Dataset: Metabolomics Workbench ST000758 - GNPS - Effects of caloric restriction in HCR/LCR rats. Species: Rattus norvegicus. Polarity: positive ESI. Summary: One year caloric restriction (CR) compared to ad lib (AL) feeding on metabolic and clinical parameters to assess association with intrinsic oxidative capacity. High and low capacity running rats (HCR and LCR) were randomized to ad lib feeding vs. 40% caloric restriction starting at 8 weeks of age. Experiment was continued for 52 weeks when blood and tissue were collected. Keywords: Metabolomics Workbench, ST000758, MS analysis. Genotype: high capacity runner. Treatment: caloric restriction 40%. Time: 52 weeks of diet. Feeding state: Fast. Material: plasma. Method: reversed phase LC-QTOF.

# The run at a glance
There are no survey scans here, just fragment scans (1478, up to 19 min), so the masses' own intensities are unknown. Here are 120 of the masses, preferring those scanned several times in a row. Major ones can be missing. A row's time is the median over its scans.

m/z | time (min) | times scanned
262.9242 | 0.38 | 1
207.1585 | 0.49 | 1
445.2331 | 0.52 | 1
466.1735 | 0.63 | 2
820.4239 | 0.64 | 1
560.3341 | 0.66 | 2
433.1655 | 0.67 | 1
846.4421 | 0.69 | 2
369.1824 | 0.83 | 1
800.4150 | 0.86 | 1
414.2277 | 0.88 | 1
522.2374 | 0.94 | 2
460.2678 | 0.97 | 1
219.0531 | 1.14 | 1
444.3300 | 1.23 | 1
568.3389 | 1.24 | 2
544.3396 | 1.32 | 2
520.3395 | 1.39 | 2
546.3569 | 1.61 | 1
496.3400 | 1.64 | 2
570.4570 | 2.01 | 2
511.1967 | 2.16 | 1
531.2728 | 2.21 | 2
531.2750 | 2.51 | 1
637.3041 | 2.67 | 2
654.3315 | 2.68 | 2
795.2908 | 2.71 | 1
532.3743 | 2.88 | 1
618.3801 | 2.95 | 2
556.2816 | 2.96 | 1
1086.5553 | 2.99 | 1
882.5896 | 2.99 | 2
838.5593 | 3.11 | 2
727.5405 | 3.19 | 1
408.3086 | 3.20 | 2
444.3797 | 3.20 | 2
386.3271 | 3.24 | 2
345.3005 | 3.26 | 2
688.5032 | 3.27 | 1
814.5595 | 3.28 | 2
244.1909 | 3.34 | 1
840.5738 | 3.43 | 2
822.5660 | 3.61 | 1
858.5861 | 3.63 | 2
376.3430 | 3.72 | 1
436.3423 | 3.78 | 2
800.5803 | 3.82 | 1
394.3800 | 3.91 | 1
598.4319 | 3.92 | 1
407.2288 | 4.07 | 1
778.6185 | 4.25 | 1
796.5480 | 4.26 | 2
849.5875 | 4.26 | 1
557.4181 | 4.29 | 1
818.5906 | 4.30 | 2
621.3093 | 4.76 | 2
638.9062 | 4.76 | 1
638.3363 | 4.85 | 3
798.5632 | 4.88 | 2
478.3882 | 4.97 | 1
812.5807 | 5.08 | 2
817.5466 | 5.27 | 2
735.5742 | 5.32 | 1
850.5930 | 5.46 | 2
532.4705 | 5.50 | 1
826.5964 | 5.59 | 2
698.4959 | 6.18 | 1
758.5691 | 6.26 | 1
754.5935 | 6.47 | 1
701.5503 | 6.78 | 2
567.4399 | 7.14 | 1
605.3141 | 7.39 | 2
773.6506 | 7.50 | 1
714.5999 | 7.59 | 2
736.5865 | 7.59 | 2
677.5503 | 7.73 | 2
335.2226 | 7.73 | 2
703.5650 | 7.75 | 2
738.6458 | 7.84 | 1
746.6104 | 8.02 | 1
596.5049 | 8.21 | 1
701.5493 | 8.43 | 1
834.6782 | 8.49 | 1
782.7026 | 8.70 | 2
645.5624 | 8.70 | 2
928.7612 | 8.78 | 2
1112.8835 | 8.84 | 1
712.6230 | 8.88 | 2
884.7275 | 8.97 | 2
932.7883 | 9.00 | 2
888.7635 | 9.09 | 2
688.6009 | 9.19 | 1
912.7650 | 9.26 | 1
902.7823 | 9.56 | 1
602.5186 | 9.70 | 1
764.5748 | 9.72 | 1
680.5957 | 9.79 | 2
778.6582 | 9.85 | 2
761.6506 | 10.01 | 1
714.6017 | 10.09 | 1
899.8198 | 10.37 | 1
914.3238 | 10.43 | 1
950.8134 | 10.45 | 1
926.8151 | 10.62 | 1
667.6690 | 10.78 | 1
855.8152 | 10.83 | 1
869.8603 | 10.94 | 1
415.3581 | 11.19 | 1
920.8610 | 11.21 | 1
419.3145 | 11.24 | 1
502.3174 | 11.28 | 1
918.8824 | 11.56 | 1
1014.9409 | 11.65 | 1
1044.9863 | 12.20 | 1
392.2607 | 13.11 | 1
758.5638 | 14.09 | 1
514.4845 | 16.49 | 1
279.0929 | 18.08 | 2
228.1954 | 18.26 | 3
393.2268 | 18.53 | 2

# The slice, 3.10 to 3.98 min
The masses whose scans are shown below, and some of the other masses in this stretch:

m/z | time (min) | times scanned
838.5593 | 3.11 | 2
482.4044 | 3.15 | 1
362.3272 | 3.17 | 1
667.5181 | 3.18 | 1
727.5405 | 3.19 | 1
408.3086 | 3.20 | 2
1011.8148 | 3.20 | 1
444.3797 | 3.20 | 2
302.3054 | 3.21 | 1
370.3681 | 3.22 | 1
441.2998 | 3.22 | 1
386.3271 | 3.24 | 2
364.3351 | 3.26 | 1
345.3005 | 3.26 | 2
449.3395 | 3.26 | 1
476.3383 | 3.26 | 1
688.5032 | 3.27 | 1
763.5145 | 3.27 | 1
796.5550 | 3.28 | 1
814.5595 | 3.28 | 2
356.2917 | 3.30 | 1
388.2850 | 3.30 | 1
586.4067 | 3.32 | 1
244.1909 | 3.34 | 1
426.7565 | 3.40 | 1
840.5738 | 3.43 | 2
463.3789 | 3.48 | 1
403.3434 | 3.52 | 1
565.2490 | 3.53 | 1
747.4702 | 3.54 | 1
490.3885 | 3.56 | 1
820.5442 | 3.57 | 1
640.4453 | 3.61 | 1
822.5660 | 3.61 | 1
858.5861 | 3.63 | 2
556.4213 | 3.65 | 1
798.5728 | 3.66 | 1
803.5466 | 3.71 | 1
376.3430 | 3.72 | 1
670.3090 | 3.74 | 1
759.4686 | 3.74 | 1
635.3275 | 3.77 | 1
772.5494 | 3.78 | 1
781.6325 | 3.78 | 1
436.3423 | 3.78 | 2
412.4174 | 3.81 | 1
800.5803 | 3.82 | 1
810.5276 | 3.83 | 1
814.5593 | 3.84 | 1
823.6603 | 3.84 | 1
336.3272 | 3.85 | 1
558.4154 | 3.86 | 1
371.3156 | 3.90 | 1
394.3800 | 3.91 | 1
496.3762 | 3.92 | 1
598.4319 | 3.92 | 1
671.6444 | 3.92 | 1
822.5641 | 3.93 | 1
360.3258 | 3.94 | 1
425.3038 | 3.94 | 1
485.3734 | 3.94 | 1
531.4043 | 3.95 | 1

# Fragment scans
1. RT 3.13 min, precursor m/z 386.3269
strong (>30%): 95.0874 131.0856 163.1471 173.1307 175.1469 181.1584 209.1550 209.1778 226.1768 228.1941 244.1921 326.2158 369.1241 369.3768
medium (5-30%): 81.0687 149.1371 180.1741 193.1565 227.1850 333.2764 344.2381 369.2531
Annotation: Small ions: 131.0856 C10H11+.

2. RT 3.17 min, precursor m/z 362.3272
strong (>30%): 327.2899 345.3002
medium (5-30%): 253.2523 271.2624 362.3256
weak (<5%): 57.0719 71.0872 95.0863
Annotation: Likely the lipid MG 17:0 (C20H40O4, [M+NH4]+). Estimated probability 0.83.

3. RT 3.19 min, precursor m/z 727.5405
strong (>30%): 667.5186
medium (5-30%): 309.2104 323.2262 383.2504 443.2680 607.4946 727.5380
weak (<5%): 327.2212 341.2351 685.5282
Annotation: Tentative formulas, best first: C40H76N2O7P+, score 0.09. Losses from the precursor: C2H4O2 to 667.5186.

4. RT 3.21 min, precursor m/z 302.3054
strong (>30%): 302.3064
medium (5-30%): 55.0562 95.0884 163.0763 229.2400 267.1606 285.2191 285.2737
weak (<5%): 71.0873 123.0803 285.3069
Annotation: Ion formula probably C18H40NO2+.

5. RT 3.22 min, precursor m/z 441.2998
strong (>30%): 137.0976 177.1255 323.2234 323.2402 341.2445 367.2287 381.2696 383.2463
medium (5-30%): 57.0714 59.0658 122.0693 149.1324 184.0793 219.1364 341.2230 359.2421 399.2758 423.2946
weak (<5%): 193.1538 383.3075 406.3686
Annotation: Small ions: 149.1324 C11H17+, 137.0976 C9H13O+.

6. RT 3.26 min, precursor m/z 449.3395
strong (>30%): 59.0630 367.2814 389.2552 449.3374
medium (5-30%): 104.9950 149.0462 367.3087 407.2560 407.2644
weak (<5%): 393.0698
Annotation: Ion formula probably C26H45N2O4+. Another ion of the same compound would help confirm this.

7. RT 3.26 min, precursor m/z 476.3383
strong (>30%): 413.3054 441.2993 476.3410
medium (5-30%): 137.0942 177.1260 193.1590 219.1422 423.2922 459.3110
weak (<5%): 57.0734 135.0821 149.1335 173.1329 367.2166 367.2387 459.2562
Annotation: C28H46NO5+; most likely C28H42O5 as [M+NH4]+. No structure assigned. Estimated probability 0.82.

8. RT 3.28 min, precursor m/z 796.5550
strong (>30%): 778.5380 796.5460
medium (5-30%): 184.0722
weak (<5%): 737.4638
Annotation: C44H79NO9P+; most likely C44H78NO9P as [M+H]+. No structure assigned. Estimated probability 0.76.

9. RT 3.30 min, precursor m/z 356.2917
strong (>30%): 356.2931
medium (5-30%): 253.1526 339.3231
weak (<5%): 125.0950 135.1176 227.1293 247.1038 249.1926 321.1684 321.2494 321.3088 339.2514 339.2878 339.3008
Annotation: Composition C22H39NNaO+; not identified further. Another ion of the same compound would help confirm this.

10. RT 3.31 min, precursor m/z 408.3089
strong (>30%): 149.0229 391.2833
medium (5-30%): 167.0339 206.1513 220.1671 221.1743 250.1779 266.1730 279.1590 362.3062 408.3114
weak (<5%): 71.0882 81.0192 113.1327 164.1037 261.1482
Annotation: Peaks explained: 391.2833 C24H39O4+, 221.1743 C11H25O4+, 167.0339 C8H7O4+, 149.0229 C8H5O3+. C24H42NO4+; most likely C24H38O4 as [M+NH4]+. No structure assigned. Estimated probability 0.86.

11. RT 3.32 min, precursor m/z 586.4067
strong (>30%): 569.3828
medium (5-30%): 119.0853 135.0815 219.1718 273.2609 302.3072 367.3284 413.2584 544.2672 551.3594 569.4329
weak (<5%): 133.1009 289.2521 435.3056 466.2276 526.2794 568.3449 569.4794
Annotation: Losses from the precursor: NH3 to 569.3828. Small ions: 135.0815 C9H11O+, 119.0853 C9H11+.

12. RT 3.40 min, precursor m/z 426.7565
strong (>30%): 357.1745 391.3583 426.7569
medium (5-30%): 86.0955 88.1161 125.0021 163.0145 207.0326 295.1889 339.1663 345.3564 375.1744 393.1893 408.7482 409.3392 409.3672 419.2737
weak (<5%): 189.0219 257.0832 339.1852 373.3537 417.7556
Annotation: Losses from the precursor: H2O to 408.7482. Small ions: 86.0955 C5H12N+.

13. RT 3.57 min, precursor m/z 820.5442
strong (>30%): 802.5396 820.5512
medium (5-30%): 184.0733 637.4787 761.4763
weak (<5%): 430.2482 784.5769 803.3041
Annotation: Likely the lipid PC 36:4;O (C44H80NO9P, [M+Na]+). Another ion of the same compound would help confirm this. Estimated probability 0.73.

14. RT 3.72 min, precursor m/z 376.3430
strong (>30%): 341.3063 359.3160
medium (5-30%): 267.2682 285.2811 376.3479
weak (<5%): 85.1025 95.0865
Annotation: C21H46NO4+; most likely C21H42O4 as [M+NH4]+. No structure assigned. Estimated probability 1.00.

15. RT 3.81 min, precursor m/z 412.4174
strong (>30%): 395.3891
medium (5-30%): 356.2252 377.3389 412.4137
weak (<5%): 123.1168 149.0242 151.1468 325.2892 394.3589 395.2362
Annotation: Ion formula probably C26H54NO2+. This scan alone may not settle the call. Estimated probability 0.84.

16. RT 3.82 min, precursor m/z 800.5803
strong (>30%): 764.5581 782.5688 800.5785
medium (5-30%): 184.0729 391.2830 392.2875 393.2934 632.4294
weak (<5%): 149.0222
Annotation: Losses from the precursor: H2O to 782.5688, 2 H2O to 764.5581.

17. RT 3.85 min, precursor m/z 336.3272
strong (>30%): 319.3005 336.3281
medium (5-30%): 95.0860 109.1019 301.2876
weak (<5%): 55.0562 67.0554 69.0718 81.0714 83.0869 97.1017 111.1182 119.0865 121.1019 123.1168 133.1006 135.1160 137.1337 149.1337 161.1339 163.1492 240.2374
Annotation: Composition C22H42NO+; not identified further. Estimated probability 0.99.

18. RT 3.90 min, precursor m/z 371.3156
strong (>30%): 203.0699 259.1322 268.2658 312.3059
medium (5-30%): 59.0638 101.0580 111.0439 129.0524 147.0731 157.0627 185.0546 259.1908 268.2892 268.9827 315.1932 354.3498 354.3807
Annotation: Fragment formulas: 259.1908 C14H27O4+, 111.0439 C6H7O2+. Ion formula probably C22H43O4+.

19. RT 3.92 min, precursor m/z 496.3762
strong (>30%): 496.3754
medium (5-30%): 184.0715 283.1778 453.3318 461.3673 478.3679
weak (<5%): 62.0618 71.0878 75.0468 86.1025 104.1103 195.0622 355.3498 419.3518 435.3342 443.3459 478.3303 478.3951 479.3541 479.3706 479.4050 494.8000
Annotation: Ion formula probably C25H55NO6P+. This scan alone may not settle the call.

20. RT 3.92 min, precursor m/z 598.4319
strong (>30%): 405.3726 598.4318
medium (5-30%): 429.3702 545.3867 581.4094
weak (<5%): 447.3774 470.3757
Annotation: Fragments: 545.3867 C33H53O6+, 405.3726 C27H49O2+. C33H60NO8+; most likely C33H56O8 as [M+NH4]+. No structure assigned. Estimated probability 0.95.
Chance of each structure for C33H56O8 [M+NH4]+:
CCCCCCCCCCCCCCCCCCCCCc1cc(O)cc(OC2OC(C(=O)O)C(O)C(O)C2O)c1 (in silico): 21%
none of these: 79%

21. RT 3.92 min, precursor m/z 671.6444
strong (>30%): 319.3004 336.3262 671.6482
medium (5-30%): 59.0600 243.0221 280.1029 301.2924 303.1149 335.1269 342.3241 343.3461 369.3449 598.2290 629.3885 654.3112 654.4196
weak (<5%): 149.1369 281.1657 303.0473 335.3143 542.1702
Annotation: Tentatively the lipid FA 22:2 amide (C22H41NO, [2M+H]+). Another ion of the same compound would help confirm this. Estimated probability 0.66.

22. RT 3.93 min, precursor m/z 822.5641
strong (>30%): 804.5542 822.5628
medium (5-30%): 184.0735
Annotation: Likely the lipid PC 38:6;O (C46H80NO9P, [M+H]+). Estimated probability 0.80.

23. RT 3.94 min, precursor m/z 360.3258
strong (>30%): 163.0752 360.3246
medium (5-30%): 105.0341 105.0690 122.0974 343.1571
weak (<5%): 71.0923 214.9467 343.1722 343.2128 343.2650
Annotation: Composition C24H42NO+; not identified further.

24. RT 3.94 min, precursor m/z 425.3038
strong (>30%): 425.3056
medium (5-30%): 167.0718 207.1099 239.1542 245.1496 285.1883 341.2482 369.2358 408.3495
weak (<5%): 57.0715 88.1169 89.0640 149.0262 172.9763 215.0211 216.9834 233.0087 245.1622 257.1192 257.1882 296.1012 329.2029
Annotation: Ion formula probably C28H41O3+. This scan alone may not settle the call.

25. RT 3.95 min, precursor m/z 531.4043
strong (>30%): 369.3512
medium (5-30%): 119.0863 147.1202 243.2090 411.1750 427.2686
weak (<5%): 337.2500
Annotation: Ion formula probably C33H55O5+. Estimated probability 0.71.
Chance of each structure:
CC(C)CCCC(C)C1CCC2C3CC=C4CC(OC(=O)CCC(=O)OCCO)CCC4(C)C3CCC12C as [M+H]+: 11%
cholesteryl galactoside, CC(C)CCCC(C)C1CCC2C3CC=C4CC(OC5OC(CO)C(O)C(O)C5O)CCC4(C)C3CCC12C as [M+H-H2O]+: 5%
CC(C)CCCC(C)C1CCC2C3CC=C4CC(OCCOC(=O)CCC(=O)O)CCC4(C)C3CCC12C as [M+H]+: 4%
none of these: 80%

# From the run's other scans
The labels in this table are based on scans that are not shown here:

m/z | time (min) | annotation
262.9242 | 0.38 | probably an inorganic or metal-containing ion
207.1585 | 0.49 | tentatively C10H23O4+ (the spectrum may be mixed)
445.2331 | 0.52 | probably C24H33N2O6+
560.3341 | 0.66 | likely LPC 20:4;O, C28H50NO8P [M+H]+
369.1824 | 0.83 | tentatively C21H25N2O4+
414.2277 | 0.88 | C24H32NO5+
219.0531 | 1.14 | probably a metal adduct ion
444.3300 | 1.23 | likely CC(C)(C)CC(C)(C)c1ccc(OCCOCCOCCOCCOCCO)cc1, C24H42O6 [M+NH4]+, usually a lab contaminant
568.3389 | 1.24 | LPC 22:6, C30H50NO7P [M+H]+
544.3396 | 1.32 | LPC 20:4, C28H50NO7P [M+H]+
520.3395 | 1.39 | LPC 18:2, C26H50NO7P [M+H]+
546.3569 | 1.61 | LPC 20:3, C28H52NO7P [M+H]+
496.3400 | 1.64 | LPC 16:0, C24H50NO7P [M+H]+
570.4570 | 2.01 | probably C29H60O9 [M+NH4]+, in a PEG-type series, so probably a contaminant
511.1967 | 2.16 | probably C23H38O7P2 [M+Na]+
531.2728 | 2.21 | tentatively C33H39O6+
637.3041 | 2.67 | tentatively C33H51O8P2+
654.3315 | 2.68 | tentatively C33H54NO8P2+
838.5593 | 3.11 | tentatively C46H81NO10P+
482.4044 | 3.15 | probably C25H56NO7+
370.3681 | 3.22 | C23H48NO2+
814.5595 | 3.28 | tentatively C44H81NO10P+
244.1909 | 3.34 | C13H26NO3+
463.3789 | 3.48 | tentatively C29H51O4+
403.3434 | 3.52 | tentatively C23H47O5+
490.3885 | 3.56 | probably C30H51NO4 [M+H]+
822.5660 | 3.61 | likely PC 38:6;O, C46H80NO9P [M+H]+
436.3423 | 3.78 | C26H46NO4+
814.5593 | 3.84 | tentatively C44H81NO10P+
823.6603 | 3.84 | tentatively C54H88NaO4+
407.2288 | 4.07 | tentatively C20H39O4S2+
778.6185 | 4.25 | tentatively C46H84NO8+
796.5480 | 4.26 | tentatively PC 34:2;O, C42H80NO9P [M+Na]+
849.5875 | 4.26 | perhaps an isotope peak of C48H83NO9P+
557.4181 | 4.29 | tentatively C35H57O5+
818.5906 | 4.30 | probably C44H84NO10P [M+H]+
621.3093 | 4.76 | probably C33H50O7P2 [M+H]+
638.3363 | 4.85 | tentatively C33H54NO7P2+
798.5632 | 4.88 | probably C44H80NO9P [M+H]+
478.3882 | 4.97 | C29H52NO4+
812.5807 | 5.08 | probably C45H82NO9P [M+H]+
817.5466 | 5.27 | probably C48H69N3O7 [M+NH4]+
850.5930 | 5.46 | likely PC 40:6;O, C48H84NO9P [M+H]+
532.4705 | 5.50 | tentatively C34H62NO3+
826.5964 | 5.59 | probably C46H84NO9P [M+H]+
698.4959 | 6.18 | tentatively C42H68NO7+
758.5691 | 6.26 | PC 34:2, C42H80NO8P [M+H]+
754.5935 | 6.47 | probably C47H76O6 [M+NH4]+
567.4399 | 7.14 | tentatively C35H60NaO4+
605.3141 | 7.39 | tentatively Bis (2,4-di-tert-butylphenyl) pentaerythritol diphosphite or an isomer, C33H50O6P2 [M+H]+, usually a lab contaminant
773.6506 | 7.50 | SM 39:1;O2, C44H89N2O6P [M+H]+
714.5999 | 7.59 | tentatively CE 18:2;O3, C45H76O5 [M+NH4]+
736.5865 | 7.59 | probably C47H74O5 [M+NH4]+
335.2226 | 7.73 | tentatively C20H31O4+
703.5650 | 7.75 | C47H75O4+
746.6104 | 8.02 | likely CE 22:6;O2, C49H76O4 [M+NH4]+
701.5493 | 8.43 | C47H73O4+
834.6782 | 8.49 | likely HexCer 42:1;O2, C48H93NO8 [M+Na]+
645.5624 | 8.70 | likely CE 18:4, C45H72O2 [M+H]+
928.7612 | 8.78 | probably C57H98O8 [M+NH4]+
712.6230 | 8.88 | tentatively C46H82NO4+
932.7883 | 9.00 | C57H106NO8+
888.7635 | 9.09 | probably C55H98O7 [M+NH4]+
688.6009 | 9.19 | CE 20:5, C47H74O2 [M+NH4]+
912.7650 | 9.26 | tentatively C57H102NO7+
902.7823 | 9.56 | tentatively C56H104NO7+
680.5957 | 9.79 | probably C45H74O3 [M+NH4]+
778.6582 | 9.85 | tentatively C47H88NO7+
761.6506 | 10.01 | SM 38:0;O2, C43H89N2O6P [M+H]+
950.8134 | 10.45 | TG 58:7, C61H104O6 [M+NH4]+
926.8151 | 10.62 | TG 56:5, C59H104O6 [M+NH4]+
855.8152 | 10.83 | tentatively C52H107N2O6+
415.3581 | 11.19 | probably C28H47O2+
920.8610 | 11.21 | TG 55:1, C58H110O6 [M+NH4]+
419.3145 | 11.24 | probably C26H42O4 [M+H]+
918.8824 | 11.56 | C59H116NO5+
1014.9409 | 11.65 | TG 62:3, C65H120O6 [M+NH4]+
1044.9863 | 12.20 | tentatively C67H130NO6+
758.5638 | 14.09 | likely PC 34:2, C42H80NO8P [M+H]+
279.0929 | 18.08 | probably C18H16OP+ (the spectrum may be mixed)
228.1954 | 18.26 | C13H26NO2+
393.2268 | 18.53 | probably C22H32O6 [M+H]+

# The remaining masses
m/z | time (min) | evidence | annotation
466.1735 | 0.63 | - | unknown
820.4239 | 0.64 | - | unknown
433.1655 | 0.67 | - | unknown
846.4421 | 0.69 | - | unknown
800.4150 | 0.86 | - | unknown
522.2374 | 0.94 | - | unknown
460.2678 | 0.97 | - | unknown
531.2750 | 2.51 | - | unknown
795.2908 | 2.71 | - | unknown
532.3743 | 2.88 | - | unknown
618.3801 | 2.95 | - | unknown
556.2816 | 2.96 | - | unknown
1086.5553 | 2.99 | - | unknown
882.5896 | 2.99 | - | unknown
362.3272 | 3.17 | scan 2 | likely MG 17:0, C20H40O4 [M+NH4]+
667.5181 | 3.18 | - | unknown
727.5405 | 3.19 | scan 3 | unknown
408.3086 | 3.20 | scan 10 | probably C24H38O4 [M+NH4]+
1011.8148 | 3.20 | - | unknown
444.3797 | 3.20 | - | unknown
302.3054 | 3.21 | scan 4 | tentatively C18H40NO2+
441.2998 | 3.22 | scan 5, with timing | probably [M+H-H2O]+ of the molecule that gives 476.3383 (C28H42O5)
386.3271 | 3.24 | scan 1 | unknown
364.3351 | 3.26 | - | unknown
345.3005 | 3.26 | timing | probably [M+H]+ of the molecule that gives 362.3272 (likely MG 17:0)
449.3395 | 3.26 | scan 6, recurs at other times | tentatively C26H45N2O4+ (perhaps background, or a peak's tail)
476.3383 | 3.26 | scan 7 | probably C28H42O5 [M+NH4]+
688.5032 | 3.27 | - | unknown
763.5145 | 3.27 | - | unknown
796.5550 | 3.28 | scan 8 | probably C44H78NO9P [M+H]+
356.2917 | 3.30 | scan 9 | probably C22H39NNaO+
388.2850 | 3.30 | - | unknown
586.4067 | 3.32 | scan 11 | unknown
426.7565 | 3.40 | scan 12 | unknown
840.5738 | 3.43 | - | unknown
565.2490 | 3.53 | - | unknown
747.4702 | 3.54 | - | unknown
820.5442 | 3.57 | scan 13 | likely PC 36:4;O, C44H80NO9P [M+Na]+
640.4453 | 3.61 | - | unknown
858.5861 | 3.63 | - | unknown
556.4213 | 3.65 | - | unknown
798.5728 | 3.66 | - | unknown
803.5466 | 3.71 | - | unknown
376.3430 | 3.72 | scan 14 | probably C21H42O4 [M+NH4]+
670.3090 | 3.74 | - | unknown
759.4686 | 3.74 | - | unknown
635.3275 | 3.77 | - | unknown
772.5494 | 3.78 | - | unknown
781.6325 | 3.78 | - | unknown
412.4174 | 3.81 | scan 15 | tentatively C26H54NO2+
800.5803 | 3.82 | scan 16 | unknown
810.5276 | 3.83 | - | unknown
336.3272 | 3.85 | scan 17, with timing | probably [M+H]+ of the molecule that gives 671.6444 (tentatively FA 22:2 amide), usually a lab contaminant
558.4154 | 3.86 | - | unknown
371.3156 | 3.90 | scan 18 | tentatively C22H43O4+
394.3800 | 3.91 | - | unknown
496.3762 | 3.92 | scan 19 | tentatively C25H55NO6P+
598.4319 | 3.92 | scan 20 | probably C33H56O8 [M+NH4]+
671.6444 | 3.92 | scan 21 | tentatively FA 22:2 amide, C22H41NO [2M+H]+, usually a lab contaminant
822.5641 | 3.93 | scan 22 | likely PC 38:6;O, C46H80NO9P [M+H]+
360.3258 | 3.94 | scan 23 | probably C24H42NO+
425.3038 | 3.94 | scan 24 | tentatively C28H41O3+
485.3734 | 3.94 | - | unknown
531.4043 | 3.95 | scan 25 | tentatively C33H55O5+
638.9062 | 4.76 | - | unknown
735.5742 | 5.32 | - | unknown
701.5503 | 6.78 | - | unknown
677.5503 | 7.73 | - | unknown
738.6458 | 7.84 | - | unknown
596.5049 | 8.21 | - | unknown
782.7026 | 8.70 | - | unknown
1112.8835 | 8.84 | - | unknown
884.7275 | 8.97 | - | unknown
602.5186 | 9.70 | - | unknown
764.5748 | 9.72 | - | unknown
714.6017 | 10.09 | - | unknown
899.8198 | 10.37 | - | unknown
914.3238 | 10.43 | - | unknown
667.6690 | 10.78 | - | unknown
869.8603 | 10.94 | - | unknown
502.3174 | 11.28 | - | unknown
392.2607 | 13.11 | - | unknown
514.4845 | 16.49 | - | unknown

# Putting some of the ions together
- At 3.17 min, 2 masses probably come from one molecule, likely MG 17:0 (C20H40O4): 362.3272 [M+NH4]+ and 345.3005 [M+H]+.
- At 3.26 min, 2 masses probably come from one molecule, C28H42O5: 476.3383 [M+NH4]+ and 441.2998 [M+H-H2O]+.
- At 3.92 min, 2 masses probably come from one molecule, tentatively FA 22:2 amide (C22H41NO), usually a lab contaminant: 671.6444 [2M+H]+ and 336.3272 [M+H]+.